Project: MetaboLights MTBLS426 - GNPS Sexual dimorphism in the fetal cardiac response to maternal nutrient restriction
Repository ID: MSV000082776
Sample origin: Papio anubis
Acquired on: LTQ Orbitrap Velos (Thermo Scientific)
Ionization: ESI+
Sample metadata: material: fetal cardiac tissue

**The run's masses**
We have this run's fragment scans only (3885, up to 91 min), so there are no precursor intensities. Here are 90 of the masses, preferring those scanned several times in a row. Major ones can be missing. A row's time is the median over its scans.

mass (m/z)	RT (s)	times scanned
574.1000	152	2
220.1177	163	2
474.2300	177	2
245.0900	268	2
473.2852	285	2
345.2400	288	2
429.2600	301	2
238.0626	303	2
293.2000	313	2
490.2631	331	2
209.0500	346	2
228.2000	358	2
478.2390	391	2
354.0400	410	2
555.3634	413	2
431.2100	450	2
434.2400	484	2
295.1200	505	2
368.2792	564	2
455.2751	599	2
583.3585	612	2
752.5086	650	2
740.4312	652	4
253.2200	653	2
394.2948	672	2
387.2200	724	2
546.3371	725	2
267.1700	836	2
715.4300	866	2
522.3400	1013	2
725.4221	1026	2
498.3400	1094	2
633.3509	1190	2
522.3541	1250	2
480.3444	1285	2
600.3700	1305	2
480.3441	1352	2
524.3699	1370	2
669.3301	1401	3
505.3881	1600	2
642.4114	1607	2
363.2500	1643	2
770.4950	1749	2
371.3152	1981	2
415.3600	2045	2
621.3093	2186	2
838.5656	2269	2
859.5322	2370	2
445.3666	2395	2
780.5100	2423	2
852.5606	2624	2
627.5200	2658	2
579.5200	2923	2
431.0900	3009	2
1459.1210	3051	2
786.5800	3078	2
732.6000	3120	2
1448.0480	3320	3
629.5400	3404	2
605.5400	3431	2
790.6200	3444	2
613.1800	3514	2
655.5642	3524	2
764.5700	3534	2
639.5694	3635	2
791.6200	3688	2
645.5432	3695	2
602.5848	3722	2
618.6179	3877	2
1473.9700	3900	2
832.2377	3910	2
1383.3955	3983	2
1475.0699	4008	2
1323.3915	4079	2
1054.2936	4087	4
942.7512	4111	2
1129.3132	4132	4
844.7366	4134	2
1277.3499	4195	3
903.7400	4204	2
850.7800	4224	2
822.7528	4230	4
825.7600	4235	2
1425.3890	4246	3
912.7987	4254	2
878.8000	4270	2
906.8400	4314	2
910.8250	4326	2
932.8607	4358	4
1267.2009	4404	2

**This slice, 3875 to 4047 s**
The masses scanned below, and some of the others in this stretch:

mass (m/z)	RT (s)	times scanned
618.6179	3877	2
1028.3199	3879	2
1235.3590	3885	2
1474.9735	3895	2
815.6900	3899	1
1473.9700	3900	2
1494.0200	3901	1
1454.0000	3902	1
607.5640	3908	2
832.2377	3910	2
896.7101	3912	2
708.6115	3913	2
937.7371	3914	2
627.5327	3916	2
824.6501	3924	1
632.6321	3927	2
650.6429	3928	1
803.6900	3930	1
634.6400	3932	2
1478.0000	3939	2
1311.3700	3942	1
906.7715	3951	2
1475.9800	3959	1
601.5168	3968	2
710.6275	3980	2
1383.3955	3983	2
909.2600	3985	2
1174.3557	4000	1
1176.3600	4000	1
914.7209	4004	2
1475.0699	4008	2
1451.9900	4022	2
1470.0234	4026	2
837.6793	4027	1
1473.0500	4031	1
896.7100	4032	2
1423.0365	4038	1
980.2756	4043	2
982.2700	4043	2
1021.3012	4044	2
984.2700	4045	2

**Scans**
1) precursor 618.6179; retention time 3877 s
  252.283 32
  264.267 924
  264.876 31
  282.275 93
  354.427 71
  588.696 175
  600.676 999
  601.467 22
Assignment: ceramide; Cer 18:1;O2/23:0; C41H81NO3; [M+H-H2O]+. Double-bond positions are not determined.

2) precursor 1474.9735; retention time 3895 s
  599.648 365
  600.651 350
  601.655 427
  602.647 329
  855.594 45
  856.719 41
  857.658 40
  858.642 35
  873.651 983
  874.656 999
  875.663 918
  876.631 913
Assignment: Composition C81H144NaO17P2+; not identified further. The selected precursor is its M+1 isotope peak.

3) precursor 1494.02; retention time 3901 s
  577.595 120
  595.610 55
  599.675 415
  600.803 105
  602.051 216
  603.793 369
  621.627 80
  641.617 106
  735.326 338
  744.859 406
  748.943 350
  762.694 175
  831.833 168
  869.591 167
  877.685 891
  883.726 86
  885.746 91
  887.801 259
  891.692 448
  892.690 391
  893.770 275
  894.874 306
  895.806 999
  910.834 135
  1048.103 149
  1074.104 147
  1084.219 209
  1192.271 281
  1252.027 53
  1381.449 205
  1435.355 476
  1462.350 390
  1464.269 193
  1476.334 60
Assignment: Ion formula probably C83H148NO17P2+. The selected precursor is its M+1 isotope peak.

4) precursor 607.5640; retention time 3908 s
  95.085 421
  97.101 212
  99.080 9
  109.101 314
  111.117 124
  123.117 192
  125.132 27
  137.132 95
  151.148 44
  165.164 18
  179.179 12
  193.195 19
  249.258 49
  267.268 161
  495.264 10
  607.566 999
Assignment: Small ions: 151.148 C11H19+, 137.132 C10H17+, 125.132 C9H17+, 123.117 C9H15+, 111.117 C8H15+, 109.101 C8H13+, 97.101 C7H13+, 95.085 C7H11+.

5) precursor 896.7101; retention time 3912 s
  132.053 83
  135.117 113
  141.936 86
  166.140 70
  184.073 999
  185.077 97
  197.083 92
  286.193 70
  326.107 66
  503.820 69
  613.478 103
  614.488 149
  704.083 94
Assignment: Fragments are those of a phosphatidylcholine. Mass fits PC 44:3, C52H98NO8P, as [M+H]+. Only the total of carbons and double bonds is known.
Peaks:
- 135.117 = C10H15+
- 184.073 = C5H15NO4P+
- 613.478 = C32H70O8P+
- 614.488 = C35H69NO5P+

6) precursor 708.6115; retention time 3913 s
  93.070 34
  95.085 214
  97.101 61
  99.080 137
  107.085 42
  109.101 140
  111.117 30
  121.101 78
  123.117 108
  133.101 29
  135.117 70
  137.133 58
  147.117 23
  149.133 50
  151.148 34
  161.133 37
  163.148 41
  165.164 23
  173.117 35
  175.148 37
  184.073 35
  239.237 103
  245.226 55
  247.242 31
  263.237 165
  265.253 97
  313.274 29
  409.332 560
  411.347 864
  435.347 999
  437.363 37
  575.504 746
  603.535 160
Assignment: Level 3: TG 40:2 | C43H78O6 | [M+NH4]+.
Peaks:
- 95.085 = C7H11+
- 97.101 = C7H13+
- 99.080 = C6H11O+
- 107.085 = C8H11+
- 109.101 = C8H13+
- 121.101 = C9H13+
- 123.117 = C9H15+
- 135.117 = C10H15+
- 137.133 = C10H17+
- 149.133 = C11H17+
- 163.148 = C12H19+
- 239.237 = C16H31O+
- 245.226 = C18H29+
- 263.237 = C18H31O+
- 265.253 = C18H33O+
- 409.332 = C25H45O4+
- 411.347 = C25H47O4+
- 435.347 = C27H47O4+
- 575.504 = C37H67O4+
- 603.535 = C39H71O4+

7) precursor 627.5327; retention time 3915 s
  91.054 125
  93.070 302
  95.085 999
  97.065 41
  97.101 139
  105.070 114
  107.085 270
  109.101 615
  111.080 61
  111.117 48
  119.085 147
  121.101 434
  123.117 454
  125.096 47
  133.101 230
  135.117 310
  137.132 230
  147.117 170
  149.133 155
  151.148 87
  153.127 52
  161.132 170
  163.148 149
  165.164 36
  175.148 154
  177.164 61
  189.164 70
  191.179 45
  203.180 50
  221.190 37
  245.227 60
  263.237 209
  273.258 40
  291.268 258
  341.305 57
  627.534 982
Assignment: Small ions: 163.148 C12H19+, 161.132 C12H17+, 153.127 C10H17O+, 151.148 C11H19+, 149.133 C11H17+, 147.117 C11H15+, 137.132 C10H17+, 135.117 C10H15+, 133.101 C10H13+, 123.117 C9H15+, 121.101 C9H13+, 119.085 C9H11+, 109.101 C8H13+, 107.085 C8H11+, 105.070 C8H9+, 97.101 C7H13+, 95.085 C7H11+, 93.070 C7H9+, 91.054 C7H7+.

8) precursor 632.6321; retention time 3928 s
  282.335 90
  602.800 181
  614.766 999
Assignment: Likely inorganic or metal-containing ion. (p = 0.65)

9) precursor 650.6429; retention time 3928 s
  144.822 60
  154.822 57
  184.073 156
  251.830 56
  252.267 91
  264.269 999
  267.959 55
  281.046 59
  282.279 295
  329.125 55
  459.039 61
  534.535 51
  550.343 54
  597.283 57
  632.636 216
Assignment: Fragments are those of a ceramide. Mass fits Cer 18:1;O2/24:0, C42H83NO3, as [M+H]+. Double-bond positions are not determined.
Peaks:
- 252.267 = C17H34N+
- 264.269 = C18H34N+
- 282.279 = C18H36NO+
- 632.636 = C42H82NO2+

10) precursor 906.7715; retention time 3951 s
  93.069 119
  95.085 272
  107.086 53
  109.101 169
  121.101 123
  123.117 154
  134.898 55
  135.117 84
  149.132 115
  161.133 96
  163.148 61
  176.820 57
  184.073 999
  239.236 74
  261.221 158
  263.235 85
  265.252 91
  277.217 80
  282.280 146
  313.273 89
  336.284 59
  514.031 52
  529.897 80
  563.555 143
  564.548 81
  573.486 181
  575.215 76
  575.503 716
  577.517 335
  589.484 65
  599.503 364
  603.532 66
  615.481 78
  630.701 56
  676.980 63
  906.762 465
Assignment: Small ions: 163.148 C12H19+, 161.133 C12H17+, 149.132 C11H17+, 135.117 C10H15+, 123.117 C9H15+, 121.101 C9H13+, 109.101 C8H13+, 107.086 C8H11+, 95.085 C7H11+, 93.069 C7H9+.

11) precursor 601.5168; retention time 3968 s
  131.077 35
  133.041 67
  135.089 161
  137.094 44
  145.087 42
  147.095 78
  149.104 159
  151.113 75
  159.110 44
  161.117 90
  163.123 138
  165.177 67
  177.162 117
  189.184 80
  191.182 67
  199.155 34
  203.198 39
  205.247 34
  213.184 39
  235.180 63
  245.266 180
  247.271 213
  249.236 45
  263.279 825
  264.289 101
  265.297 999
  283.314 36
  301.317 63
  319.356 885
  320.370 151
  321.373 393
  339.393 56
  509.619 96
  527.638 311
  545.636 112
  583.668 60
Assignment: Small ions: 163.123 C10H15N2+, 161.117 C8H17O3+, 151.113 C10H15O+.

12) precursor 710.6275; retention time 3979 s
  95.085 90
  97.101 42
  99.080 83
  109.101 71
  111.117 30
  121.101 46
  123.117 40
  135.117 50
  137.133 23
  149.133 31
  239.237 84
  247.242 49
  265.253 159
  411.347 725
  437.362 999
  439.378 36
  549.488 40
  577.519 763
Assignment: Lipid: TG 40:1 (C43H80O6, [M+NH4]+). Sum composition; the individual chains are not resolved.
Peaks:
- 95.085 = C7H11+
- 97.101 = C7H13+
- 99.080 = C6H11O+
- 109.101 = C8H13+
- 121.101 = C9H13+
- 123.117 = C9H15+
- 135.117 = C10H15+
- 239.237 = C16H31O+
- 247.242 = C18H31+
- 265.253 = C18H33O+
- 411.347 = C25H47O4+
- 437.362 = C27H49O4+
- 549.488 = C35H65O4+
- 577.519 = C37H69O4+

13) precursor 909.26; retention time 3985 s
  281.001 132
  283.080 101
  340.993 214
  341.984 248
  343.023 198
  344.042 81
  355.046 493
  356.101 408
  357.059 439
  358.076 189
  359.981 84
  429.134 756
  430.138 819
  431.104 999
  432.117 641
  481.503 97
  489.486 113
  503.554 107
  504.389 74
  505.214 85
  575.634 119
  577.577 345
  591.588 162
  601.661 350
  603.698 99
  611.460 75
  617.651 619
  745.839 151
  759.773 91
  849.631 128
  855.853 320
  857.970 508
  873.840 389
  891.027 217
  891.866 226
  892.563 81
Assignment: Likely siloxane background ion. This scan alone may not settle the call. (p = 0.93)

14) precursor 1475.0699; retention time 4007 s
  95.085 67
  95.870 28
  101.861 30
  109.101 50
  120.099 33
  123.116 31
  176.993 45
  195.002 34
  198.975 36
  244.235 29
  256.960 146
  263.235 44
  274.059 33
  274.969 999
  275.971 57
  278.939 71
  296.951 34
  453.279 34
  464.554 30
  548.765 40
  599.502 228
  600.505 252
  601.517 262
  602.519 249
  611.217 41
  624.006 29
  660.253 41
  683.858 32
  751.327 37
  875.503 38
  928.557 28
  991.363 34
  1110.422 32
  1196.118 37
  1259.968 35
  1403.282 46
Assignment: Small ions: 109.101 C8H13+, 95.085 C7H11+.

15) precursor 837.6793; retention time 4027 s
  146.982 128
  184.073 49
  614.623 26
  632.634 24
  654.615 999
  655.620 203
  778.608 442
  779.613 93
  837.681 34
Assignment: Tentative: SM 42:1;O2 (C47H95N2O6P, [M+Na]+). Only the total of carbons and double bonds is known.
Peaks:
- 778.608 = C44H86NNaO6P+
- 837.681 = C47H95N2NaO6P+ (precursor)

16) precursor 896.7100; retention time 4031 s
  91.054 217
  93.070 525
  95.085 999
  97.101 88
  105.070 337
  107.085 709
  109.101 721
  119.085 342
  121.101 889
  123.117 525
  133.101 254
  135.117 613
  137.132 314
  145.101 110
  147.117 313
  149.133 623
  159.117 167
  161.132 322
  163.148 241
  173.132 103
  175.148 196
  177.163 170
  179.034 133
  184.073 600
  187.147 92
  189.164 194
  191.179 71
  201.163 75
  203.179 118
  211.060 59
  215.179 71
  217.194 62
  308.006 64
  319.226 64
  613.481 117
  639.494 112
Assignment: PC 44:3, C52H98NO8P, [M+H]+; phosphatidylcholine by its class-specific fragments.
Peaks:
- 91.054 = C7H7+
- 93.070 = C7H9+
- 95.085 = C7H11+
- 97.101 = C7H13+
- 105.070 = C8H9+
- 107.085 = C8H11+
- 109.101 = C8H13+
- 119.085 = C9H11+
- 121.101 = C9H13+
- 123.117 = C9H15+
- 133.101 = C10H13+
- 135.117 = C10H15+
- 137.132 = C10H17+
- 145.101 = C11H13+
- 147.117 = C11H15+
- 149.133 = C11H17+
- 159.117 = C12H15+
- 161.132 = C12H17+
- 163.148 = C12H19+
- 173.132 = C13H17+
- 175.148 = C13H19+
- 177.163 = C13H21+
- 179.034 = C9H7O4+
- 184.073 = C5H15NO4P+
- 187.147 = C14H19+
- 189.164 = C14H21+
- 191.179 = C14H23+
- 201.163 = C15H21+
- 203.179 = C15H23+
- 211.060 = C10H11O5+
- 215.179 = C16H23+
- 217.194 = C16H25+
- 319.226 = C20H31O3+
- 613.481 = C32H70O8P+
- 639.494 = C34H72O8P+

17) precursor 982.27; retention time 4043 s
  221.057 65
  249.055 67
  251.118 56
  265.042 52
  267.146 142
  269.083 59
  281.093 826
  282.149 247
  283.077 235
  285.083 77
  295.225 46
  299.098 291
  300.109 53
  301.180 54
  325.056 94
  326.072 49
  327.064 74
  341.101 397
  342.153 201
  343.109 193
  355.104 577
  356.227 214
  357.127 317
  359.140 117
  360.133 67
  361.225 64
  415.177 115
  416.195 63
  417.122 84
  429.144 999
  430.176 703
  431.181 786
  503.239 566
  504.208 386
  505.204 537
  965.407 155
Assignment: Likely siloxane background ion. This scan alone may not settle the call. (p = 0.93)

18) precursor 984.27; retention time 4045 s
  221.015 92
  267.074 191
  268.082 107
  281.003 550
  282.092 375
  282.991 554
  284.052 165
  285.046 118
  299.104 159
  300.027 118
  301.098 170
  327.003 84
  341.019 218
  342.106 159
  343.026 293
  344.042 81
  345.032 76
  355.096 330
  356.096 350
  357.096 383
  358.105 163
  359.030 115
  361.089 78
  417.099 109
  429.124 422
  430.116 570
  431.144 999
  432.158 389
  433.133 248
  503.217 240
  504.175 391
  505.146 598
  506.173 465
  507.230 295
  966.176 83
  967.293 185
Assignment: Likely siloxane background ion. This scan alone may not settle the call. (p = 0.93)

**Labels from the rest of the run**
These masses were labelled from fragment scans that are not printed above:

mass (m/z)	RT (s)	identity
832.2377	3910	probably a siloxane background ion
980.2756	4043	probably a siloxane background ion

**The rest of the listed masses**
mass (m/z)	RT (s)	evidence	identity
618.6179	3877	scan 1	Cer 18:1;O2/23:0, C41H81NO3 [M+H-H2O]+
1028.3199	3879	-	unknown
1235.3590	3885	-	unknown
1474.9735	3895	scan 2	perhaps an isotope peak of C81H144NaO17P2+
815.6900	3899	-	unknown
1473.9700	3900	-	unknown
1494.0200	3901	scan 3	perhaps an isotope peak of C83H148NO17P2+
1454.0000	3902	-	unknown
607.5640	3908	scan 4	unknown
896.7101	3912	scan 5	PC 44:3, C52H98NO8P [M+H]+
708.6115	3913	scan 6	TG 40:2, C43H78O6 [M+NH4]+
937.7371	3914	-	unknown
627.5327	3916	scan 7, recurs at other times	unknown (perhaps background, or a peak's tail)
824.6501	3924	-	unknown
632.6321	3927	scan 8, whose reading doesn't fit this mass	unknown
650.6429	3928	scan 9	Cer 18:1;O2/24:0, C42H83NO3 [M+H]+
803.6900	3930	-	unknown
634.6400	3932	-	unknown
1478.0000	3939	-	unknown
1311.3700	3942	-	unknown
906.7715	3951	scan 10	unknown
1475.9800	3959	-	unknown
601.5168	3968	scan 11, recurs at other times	unknown (perhaps background, or a peak's tail)
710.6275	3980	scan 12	TG 40:1, C43H80O6 [M+NH4]+
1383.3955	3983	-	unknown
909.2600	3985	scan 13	probably a siloxane background ion
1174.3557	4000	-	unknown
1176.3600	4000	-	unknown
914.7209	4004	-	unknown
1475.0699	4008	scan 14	unknown
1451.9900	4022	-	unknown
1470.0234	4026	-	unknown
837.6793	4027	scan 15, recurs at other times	tentatively SM 42:1;O2 or an isomer, C47H95N2O6P [M+Na]+ (perhaps background, or a peak's tail)
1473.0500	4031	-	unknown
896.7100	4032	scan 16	PC 44:3, C52H98NO8P [M+H]+
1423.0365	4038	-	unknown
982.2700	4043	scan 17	probably a siloxane background ion
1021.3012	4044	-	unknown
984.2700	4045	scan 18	probably a siloxane background ion